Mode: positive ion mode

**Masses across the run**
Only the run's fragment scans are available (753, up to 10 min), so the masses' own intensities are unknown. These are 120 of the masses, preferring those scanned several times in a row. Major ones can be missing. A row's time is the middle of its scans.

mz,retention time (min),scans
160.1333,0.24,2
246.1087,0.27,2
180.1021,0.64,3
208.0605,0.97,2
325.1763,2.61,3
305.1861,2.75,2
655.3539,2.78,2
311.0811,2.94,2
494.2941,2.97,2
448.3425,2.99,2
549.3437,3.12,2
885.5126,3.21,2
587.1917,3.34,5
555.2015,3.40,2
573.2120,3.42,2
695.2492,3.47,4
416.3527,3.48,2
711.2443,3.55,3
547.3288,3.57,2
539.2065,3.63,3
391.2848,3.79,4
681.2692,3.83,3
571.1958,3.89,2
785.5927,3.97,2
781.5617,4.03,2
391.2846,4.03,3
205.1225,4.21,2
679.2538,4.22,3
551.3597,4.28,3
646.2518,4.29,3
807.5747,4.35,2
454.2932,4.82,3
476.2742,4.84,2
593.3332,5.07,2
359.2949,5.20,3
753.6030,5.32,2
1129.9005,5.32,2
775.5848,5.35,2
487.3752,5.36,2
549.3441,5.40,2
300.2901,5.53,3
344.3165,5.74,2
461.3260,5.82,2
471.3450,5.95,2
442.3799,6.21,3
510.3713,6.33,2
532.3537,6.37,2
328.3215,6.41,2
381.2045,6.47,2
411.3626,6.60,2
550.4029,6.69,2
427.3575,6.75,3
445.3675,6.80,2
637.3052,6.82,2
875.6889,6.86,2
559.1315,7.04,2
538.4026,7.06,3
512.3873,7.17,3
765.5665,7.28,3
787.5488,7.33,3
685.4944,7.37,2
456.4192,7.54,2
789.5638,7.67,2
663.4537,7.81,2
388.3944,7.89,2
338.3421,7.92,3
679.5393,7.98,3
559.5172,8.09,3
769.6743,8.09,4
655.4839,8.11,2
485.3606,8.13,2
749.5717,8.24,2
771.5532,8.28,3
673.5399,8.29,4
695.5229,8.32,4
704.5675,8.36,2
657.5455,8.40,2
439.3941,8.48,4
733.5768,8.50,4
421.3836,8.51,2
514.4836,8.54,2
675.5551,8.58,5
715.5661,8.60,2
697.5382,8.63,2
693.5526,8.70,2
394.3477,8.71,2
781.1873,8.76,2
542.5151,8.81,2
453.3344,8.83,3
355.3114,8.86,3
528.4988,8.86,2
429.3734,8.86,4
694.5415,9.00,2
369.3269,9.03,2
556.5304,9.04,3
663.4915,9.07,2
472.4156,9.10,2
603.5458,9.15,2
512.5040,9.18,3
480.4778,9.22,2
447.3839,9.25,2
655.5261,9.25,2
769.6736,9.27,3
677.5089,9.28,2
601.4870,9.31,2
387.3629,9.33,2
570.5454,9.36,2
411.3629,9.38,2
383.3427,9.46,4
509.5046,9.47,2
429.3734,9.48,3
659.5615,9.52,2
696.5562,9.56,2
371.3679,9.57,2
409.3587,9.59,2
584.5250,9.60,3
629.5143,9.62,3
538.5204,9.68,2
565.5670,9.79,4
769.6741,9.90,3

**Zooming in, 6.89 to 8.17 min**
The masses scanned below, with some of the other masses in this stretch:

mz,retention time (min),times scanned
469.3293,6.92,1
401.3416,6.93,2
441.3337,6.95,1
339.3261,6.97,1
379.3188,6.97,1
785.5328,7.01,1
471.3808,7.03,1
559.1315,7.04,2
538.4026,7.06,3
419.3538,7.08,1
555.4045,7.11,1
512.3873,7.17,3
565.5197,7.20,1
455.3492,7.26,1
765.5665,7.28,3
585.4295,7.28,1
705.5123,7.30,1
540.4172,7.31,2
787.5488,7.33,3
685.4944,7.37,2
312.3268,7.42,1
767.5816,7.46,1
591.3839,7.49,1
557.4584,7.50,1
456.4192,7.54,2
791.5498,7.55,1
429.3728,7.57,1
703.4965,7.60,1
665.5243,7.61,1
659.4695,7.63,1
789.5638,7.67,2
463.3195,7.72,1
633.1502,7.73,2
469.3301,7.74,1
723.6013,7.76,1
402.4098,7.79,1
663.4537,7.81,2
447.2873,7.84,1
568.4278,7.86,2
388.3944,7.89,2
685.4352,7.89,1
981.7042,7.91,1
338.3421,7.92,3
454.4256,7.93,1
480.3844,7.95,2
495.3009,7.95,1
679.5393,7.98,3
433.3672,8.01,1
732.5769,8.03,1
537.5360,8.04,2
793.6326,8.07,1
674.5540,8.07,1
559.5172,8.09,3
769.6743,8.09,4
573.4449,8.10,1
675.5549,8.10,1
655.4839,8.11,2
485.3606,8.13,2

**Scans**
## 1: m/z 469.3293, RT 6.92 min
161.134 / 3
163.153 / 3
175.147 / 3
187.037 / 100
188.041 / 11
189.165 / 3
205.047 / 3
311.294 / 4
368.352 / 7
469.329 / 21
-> Ion formula C28H46NaO4+; adduct and structure open. Another ion of the same compound would help confirm this. Confidence 0.91.
Annotated peaks: 187.037 C9H8NaO3+; 469.329 precursor

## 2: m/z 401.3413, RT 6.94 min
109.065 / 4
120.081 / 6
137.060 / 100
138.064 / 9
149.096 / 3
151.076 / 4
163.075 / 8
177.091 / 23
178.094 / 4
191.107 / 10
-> Ion formula C27H45O2+; adduct and structure open. Confidence 0.99. Class: Prenol lipids.
Annotated peaks: 137.060 C8H9O2+; 163.075 C10H11O2+; 177.091 C11H13O2+; 191.107 C12H15O2+

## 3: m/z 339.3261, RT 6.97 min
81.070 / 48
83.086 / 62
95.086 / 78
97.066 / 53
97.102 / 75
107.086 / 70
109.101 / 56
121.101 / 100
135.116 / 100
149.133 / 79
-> C22H43O2+; most likely C22H42O2 as [M+H]+. No structure assigned. Confidence 0.74.
Annotated peaks: 81.070 C6H9+; 83.086 C6H11+; 95.086 C7H11+; 97.102 C7H13+; 107.086 C8H11+; 109.101 C8H13+; 121.101 C9H13+; 135.116 C10H15+; 149.133 C11H17+

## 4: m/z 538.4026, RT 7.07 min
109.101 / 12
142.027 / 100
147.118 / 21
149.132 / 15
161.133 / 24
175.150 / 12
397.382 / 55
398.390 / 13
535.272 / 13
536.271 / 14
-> Level 3: C31H56NO4P | [M+H]+ | CCC(CCC(C)C1CCC2C3CC=C4CC(OP(=O)(O)OCCN)CCC4(C)C3CCC12C)C(C)C or isomer.
Annotated peaks: 109.101 C8H13+; 142.027 C2H9NO4P+; 147.118 C11H15+; 149.132 C11H17+; 161.133 C12H17+; 397.382 C29H49+

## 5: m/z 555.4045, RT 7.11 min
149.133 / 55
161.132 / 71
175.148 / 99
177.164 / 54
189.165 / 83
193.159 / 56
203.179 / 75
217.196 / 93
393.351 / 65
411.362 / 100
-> Best ion formula, uncertain: C35H55O5+. Confidence 0.55.
Annotated peaks: 149.133 C11H17+; 161.132 C12H17+; 175.148 C13H19+; 177.164 C13H21+; 193.159 C13H21O+; 203.179 C15H23+; 217.196 C16H25+; 393.351 C29H45+; 411.362 C29H47O+

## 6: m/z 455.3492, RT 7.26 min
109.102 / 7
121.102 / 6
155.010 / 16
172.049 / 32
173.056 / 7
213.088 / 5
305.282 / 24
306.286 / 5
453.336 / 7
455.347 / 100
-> Small ions: 173.056 C6H9N2O4+.

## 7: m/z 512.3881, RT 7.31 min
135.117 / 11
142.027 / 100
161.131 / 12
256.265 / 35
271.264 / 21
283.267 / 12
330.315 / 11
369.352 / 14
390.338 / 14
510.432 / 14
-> Small ions: 135.117 C10H15+.

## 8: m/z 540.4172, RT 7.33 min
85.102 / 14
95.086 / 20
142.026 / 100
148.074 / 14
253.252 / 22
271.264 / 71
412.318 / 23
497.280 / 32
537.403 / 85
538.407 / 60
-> Best ion formula, uncertain: C31H59NO4P+. A better scan would help confirm this.

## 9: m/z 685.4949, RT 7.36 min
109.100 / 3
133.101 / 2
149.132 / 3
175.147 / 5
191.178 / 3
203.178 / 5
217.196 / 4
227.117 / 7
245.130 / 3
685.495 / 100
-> Small ions: 133.101 C10H13+.

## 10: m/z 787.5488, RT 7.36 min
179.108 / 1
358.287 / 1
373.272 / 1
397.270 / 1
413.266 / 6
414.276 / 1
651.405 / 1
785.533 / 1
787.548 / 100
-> Best ion formula, uncertain: C48H76NaO7+. Confidence 0.50.
Ranked candidates for C48H76O7 [M+Na]+: CC(CCC(=O)OC1CCC2(C)C(C1)CC(O)C1C2CCC2(C)C(C(C)CCC(=O)O)CCC12)C1CCC2C3C(=O)CC4CC(O)CCC4(C)C3CCC12C (0.10); other (0.90)
Annotated peaks: 179.108 C11H15O2+; 358.287 C24H38O2+•; 373.272 C22H38NaO3+; 413.266 C24H38NaO4+; 787.548 precursor

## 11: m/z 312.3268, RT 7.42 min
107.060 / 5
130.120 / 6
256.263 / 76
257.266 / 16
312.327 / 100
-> C20H42NO+; most likely C20H41NO as [M+H]+. No structure assigned. A better scan would help confirm this. Confidence 0.77.
Ranked candidates for C20H41NO [M+H]+: Palmitamide, N-isobutyl-, CCCCCCCCCCCCCCCC(=O)NCC(C)C (0.06); N-butylhexadecanamide, CCCCCCCCCCCCCCCC(=O)NCCCC (0.05); other (0.89)
Annotated peaks: 256.263 C16H34NO+ (loss of C4H8); 312.327 precursor

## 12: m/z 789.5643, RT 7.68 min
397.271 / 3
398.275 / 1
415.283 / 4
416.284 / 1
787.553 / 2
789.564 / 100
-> Likely CC(CCC(=O)O)C1CCC2C3C(O)CC4CC(OC(=O)CCC(C)C5CCC6C7CCC8CC(O)CCC8(C)C7CC(O)C56C)CCC4(C)C3CCC12C or a close isomer (C48H78O7, [M+Na]+). Confidence 0.84. Class: Steroids and steroid derivatives.
Ranked candidates for C48H78O7 [M+Na]+: CC(CCC(=O)O)C1CCC2C3C(O)CC4CC(OC(=O)CCC(C)C5CCC6C7CCC8CC(O)CCC8(C)C7CC(O)C56C)CCC4(C)C3CCC12C (0.18); CC(CCC(=O)OC1CCC2(C)C(CCC3C2CC(O)C2(C)C(C(C)CCC(=O)O)CCC32)C1)C1CCC2C3CCC4CC(O)CCC4(C)C3CC(O)C12C (0.10); CC(CCC(=O)OC1CCC2(C)C(C1)CC(O)C1C2CCC2(C)C(C(C)CCC(=O)O)CCC12)C1CCC2C3C(O)CC4CC(O)CCC4(C)C3CCC12C (0.07); CC(CCC(=O)OC1CC2CC(O)CCC2(C)C2CCC3(C)C(C(C)CCC(=O)O)CCC3C12)C1CCC2C3C(O)CC4CC(O)CCC4(C)C3CCC12C (0.04); CC(CCC(=O)OC1CCC2(C)C(CCC3C2CC(O)C2(C)C(C(C)CCC(=O)O)CCC32)C1)C1CCC2C3C(O)CC4CC(O)CCC4(C)C3CCC12C (0.03); other (0.58)
Annotated peaks: 397.271 C24H38NaO3+; 415.283 C24H40NaO4+; 789.564 precursor

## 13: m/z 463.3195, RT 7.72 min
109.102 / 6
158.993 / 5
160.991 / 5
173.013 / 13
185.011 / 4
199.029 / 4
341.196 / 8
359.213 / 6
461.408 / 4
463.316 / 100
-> Best ion formula, uncertain: C29H44NaO3+. Another ion of the same compound would help confirm this.

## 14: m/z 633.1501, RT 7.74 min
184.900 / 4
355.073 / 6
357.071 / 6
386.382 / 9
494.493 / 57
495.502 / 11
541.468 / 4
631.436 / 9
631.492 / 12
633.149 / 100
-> Likely siloxane background ion. A better scan would help confirm this. Confidence 0.93.

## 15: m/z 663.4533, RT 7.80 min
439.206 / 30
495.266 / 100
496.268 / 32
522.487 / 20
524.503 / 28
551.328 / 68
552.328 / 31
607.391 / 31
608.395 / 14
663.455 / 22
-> [M+H]+ of C42H63O4P, probably Tris(2,4-di-tert-butylphenyl)phosphate, CC(C)(C)c1ccc(OP(=O)(Oc2ccc(C(C)(C)C)cc2C(C)(C)C)Oc2ccc(C(C)(C)C)cc2C(C)(C)C)c(C(C)(C)C)c1. Confidence 0.81. Class: Organic phosphoric acids and derivatives.
Ranked candidates for C42H63O4P [M+H]+: Tris(2,4-di-tert-butylphenyl)phosphate, CC(C)(C)c1ccc(OP(=O)(Oc2ccc(C(C)(C)C)cc2C(C)(C)C)Oc2ccc(C(C)(C)C)cc2C(C)(C)C)c(C(C)(C)C)c1 (0.81); other (0.19)
Annotated peaks: 495.266 C30H40O4P+; 551.328 C34H48O4P+; 607.391 C38H56O4P+ (loss of C4H8); 663.455 precursor

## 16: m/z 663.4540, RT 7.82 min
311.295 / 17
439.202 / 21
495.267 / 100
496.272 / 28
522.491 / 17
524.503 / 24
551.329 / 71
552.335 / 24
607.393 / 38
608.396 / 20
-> [M+H]+ of C42H63O4P, probably Tris(2,4-di-tert-butylphenyl)phosphate, CC(C)(C)c1ccc(OP(=O)(Oc2ccc(C(C)(C)C)cc2C(C)(C)C)Oc2ccc(C(C)(C)C)cc2C(C)(C)C)c(C(C)(C)C)c1. Confidence 0.81. Class: Organic phosphoric acids and derivatives.
Ranked candidates for C42H63O4P [M+H]+: Tris(2,4-di-tert-butylphenyl)phosphate, CC(C)(C)c1ccc(OP(=O)(Oc2ccc(C(C)(C)C)cc2C(C)(C)C)Oc2ccc(C(C)(C)C)cc2C(C)(C)C)c(C(C)(C)C)c1 (0.81); other (0.19)
Annotated peaks: 439.202 C26H32O4P+; 495.267 C30H40O4P+; 551.329 C34H48O4P+; 607.393 C38H56O4P+ (loss of C4H8)

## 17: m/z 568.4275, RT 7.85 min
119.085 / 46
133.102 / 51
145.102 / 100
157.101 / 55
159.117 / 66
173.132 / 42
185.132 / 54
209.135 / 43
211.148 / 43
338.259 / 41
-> Small ions: 173.132 C13H17+, 159.117 C12H15+, 157.101 C12H13+, 133.102 C10H13+.

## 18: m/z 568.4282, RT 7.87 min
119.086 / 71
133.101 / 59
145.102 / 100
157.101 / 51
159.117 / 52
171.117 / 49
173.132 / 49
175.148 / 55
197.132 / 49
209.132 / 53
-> Small ions: 173.132 C13H17+, 171.117 C13H15+, 159.117 C12H15+, 157.101 C12H13+, 145.102 C11H13+, 133.101 C10H13+, 119.086 C9H11+.

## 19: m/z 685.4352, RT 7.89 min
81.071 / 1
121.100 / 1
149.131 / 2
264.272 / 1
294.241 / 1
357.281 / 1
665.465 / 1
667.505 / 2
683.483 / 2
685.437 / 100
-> Ion formula C42H63NaO4P+; adduct and structure open. Another ion of the same compound would help confirm this.

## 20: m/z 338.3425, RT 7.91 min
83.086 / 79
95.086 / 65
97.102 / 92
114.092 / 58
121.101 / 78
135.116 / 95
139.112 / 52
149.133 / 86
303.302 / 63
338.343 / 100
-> C22H44NO+; most likely C22H43NO as [M+H]+. No structure assigned. Confidence 0.96.
Annotated peaks: 83.086 C6H11+; 95.086 C7H11+; 97.102 C7H13+; 114.092 C6H12NO+; 121.101 C9H13+; 135.116 C10H15+; 139.112 C9H15O+; 149.133 C11H17+; 338.343 precursor

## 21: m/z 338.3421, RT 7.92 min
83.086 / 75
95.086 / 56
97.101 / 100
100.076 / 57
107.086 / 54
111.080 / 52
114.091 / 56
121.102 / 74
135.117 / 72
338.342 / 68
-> C22H44NO+; most likely C22H43NO as [M+H]+. No structure assigned. Confidence 0.96. Class: Fatty Acyls.
Annotated peaks: 83.086 C6H11+; 95.086 C7H11+; 97.101 C7H13+; 100.076 C5H10NO+; 107.086 C8H11+; 111.080 C7H11O+; 114.091 C6H12NO+; 121.102 C9H13+; 135.117 C10H15+; 338.342 precursor

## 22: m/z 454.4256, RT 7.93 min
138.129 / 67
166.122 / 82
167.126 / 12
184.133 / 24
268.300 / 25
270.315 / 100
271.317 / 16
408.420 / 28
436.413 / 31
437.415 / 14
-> Tentatively 10-(octadecylamino)-10-oxodecanoic acid, CCCCCCCCCCCCCCCCCCNC(=O)CCCCCCCCC(=O)O or a related isomer (C28H55NO3, [M+H]+). Confidence 0.68.
Annotated peaks: 138.129 C9H16N+; 166.122 C10H16NO+; 184.133 C10H18NO2+; 268.300 C18H38N+; 270.315 C18H40N+; 408.420 C27H54NO+ (loss of CH2O2)

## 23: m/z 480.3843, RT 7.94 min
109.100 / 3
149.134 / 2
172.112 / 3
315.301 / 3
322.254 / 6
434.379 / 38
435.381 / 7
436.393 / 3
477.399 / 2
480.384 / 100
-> C32H50NO2+; most likely C32H49NO2 as [M+H]+. No structure assigned. Confidence 0.72.
Annotated peaks: 109.100 C8H13+; 172.112 C12H14N+; 434.379 C31H48N+ (loss of CH2O2); 480.384 precursor

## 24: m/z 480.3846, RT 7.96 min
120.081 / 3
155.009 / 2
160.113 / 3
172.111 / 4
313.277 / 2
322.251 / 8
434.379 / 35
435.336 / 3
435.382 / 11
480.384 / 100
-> Precursor loses CH2O2 to 434.379. Small ions: 120.081 C8H10N+.

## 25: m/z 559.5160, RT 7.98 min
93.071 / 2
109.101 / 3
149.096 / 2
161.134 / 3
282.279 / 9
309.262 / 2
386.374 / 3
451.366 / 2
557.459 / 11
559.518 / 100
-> Best ion formula, uncertain: C34H68N2NaO2+. Another ion of the same compound would help confirm this. Confidence 0.87.
Annotated peaks: 93.071 C7H9+; 109.101 C8H13+; 149.096 C10H13O+; 161.134 C12H17+; 282.279 C18H36NO+; 559.518 precursor

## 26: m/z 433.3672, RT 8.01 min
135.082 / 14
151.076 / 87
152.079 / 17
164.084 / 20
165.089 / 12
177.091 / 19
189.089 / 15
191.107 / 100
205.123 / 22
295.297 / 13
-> Best ion formula, uncertain: C28H49O3+. Confidence 0.62. Class: Prenol lipids.
Ranked candidates for C28H48O3 [M+H]+: 13'-Hydroxy-gamma-tocopherol, Cc1c(O)cc2c(c1C)OC(C)(CCCC(C)CCCC(C)CCCC(C)CO)CC2 (0.10); Cc1c(O)cc2c(c1C)OC(C)(CCCC(C)CCCC(C)CCCC(C)C)C(O)C2 (in silico) (0.03); Cc1cc(O)c(C)c2c1OC(C)(CCCC(C)CCCC(C)CCCC(C)CO)CC2 (in silico) (0.03); other (0.84)
Annotated peaks: 151.076 C9H11O2+; 164.084 C10H12O2+•; 177.091 C11H13O2+; 191.107 C12H15O2+; 205.123 C13H17O2+

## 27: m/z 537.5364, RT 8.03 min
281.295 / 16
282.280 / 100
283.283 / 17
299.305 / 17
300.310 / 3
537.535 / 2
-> Tentatively N-[2-(hexadecanoylamino)ethyl]hexadecanamide, CCCCCCCCCCCCCCCC(=O)NCCNC(=O)CCCCCCCCCCCCCCC or a related isomer (C34H68N2O2, [M+H]+). Confidence 0.68. Class: Fatty Acyls.
Annotated peaks: 281.295 C18H37N2+; 282.280 C18H36NO+; 299.305 C18H39N2O+; 537.535 precursor

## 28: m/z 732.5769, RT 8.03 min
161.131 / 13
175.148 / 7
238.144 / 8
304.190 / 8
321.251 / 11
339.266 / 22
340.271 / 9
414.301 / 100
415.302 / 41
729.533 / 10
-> C44H78NO7+; most likely C44H77NO7 as [M+H]+. No structure assigned. A better scan would help confirm this. Confidence 0.84.
Ranked candidates for C44H77NO7 [M+H]+: CCCCCCC(O)CCCCCCCCCCC(=O)OC1CCC2(C)C(CCC3C2CC(O)C2(C)C(C(C)CCC(=O)NCC(=O)O)CCC32)C1 (in silico) (0.13); CCCCCCCCCCCCCCCC(O)CC(=O)OC1CCC2(C)C(CCC3C2CC(O)C2(C)C(C(C)CCC(=O)NCC(=O)O)CCC32)C1 (in silico) (0.03); other (0.84)
Annotated peaks: 175.148 C13H19+; 238.144 C13H20NO3+; 414.301 C26H40NO3+

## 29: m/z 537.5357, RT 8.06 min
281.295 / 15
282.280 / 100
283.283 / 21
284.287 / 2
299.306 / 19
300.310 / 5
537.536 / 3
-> Tentatively N-[2-(hexadecanoylamino)ethyl]hexadecanamide, CCCCCCCCCCCCCCCC(=O)NCCNC(=O)CCCCCCCCCCCCCCC or a related isomer (C34H68N2O2, [M+H]+). Confidence 0.68. Class: Fatty Acyls.
Annotated peaks: 281.295 C18H37N2+; 282.280 C18H36NO+; 299.306 C18H39N2O+; 537.536 precursor

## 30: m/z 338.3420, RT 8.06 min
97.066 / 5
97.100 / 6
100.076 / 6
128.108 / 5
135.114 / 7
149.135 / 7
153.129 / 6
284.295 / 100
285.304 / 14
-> C22H44NO+; most likely C22H43NO as [M+H]+. No structure assigned. Confidence 0.77.
Annotated peaks: 97.066 C6H9O+; 100.076 C5H10NO+; 284.295 C18H38NO+ (loss of C4H6)

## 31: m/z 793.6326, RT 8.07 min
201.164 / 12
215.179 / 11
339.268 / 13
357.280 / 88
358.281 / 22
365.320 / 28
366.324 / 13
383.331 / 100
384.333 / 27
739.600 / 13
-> Precursor loses 3 H2O to 739.600.

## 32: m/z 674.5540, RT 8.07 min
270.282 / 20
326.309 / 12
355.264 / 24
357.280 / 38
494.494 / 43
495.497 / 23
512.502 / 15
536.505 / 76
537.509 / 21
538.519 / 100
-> Precursor loses C6H10O5 to 512.502.

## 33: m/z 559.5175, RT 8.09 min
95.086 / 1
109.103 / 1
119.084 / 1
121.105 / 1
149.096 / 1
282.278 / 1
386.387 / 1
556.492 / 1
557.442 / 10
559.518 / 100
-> Appears at about the same time as scan 27, and the two masses fit one molecule, C34H68N2O2, as [M+H]+ there and [M+Na]+ here. So this ion is probably C34H68N2NaO2+.

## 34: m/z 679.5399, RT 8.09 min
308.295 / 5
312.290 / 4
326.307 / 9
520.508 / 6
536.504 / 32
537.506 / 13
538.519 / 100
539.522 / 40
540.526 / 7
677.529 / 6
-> Lipid PE-Cer 34:0;O3 (C36H75N2O7P, [M+H]+); chains and positions are not fixed. Confidence 0.97.
Annotated peaks: 308.295 C20H38NO+; 312.290 C19H38NO2+; 520.508 C34H66NO2+; 536.504 C34H66NO3+; 538.519 C34H68NO3+

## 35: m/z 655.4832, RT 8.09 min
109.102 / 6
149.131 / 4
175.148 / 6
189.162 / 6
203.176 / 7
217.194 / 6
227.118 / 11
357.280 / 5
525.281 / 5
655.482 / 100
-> Small ions: 109.102 C8H13+.

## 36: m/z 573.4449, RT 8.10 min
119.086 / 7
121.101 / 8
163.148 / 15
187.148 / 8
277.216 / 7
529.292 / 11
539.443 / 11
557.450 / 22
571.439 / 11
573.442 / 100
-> Small ions: 163.148 C12H19+, 121.101 C9H13+.

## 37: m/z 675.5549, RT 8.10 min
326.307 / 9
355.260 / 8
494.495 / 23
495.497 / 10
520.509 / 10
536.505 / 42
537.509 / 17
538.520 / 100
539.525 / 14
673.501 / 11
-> Best ion formula, uncertain: C42H75O6+. A better scan would help confirm this.

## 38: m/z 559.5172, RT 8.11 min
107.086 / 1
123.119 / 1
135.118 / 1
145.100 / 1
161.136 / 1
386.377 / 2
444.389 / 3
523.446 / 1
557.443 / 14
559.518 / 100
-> Comes out with scan 27, and together they fit one molecule, C34H68N2O2, as [M+H]+ there and [M+Na]+ here. The ion is then C34H68N2NaO2+.

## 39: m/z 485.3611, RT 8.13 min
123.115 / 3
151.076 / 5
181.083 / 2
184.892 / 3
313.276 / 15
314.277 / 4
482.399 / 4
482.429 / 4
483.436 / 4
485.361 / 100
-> Ion formula C29H50NaO4+; adduct and structure open. Another ion of the same compound would help confirm this.

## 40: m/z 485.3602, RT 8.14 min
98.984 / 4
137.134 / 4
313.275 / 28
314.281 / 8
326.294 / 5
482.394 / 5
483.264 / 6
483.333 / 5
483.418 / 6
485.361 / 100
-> Ion formula C29H50NaO4+; adduct and structure open. Another ion of the same compound would help confirm this.

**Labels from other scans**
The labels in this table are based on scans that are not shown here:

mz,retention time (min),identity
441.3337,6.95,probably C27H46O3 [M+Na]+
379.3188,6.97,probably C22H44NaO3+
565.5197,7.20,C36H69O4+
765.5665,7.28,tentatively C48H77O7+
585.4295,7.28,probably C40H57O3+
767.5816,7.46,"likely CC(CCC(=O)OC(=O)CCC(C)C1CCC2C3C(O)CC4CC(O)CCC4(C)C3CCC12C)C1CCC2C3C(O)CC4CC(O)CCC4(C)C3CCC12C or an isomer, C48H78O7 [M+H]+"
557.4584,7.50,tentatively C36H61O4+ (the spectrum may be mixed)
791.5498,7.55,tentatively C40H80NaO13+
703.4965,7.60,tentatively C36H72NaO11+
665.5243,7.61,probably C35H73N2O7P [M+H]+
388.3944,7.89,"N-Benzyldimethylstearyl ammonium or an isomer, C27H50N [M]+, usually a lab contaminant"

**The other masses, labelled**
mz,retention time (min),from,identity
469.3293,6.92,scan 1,probably C28H46NaO4+
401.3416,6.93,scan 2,C27H45O2+
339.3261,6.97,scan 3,probably C22H42O2 [M+H]+
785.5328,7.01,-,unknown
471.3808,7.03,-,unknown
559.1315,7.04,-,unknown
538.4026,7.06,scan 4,"tentatively CCC(CCC(C)C1CCC2C3CC=C4CC(OP(=O)(O)OCCN)CCC4(C)C3CCC12C)C(C)C or an isomer, C31H56NO4P [M+H]+"
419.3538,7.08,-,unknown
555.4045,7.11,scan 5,tentatively C35H55O5+
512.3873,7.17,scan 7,unknown
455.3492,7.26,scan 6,unknown
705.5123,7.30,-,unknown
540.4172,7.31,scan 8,tentatively C31H59NO4P+
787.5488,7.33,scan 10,tentatively C48H76NaO7+
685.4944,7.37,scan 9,unknown
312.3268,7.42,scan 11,probably C20H41NO [M+H]+
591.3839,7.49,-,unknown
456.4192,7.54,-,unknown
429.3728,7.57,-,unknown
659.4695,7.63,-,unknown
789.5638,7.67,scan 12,"likely CC(CCC(=O)O)C1CCC2C3C(O)CC4CC(OC(=O)CCC(C)C5CCC6C7CCC8CC(O)CCC8(C)C7CC(O)C56C)CCC4(C)C3CCC12C or an isomer, C48H78O7 [M+Na]+"
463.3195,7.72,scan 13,tentatively C29H44NaO3+
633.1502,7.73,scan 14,probably a siloxane background ion
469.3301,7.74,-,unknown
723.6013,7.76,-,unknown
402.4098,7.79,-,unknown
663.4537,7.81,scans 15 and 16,"likely Tris(2,4-di-tert-butylphenyl)phosphate, C42H63O4P [M+H]+, usually a lab contaminant"
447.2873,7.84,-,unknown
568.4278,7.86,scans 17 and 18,unknown
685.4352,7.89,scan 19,probably C42H63NaO4P+
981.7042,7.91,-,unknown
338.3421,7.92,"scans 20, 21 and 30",probably C22H43NO [M+H]+
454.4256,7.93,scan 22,"tentatively 10-(octadecylamino)-10-oxodecanoic acid or an isomer, C28H55NO3 [M+H]+, usually a lab contaminant"
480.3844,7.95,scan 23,probably C32H49NO2 [M+H]+
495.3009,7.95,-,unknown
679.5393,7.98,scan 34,"PE-Cer 34:0;O3, C36H75N2O7P [M+H]+"
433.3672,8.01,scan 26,tentatively C28H49O3+
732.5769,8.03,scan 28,probably C44H77NO7 [M+H]+
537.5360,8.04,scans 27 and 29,"tentatively N-[2-(hexadecanoylamino)ethyl]hexadecanamide or an isomer, C34H68N2O2 [M+H]+, usually a lab contaminant"
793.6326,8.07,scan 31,unknown
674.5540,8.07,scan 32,unknown
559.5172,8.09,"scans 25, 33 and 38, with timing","probably [M+Na]+ of the molecule that gives 537.5360 (tentatively N-[2-(hexadecanoylamino)ethyl]hexadecanamide or an isomer), usually a lab contaminant"
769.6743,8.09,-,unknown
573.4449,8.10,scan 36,unknown
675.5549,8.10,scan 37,tentatively C42H75O6+
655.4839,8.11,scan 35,unknown
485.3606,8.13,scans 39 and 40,probably C29H50NaO4+

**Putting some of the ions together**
- At 8.04 min, 2 masses probably come from one molecule, tentatively N-[2-(hexadecanoylamino)ethyl]hexadecanamide or an isomer (C34H68N2O2), usually a lab contaminant: 537.5360 [M+H]+ and 559.5172 [M+Na]+.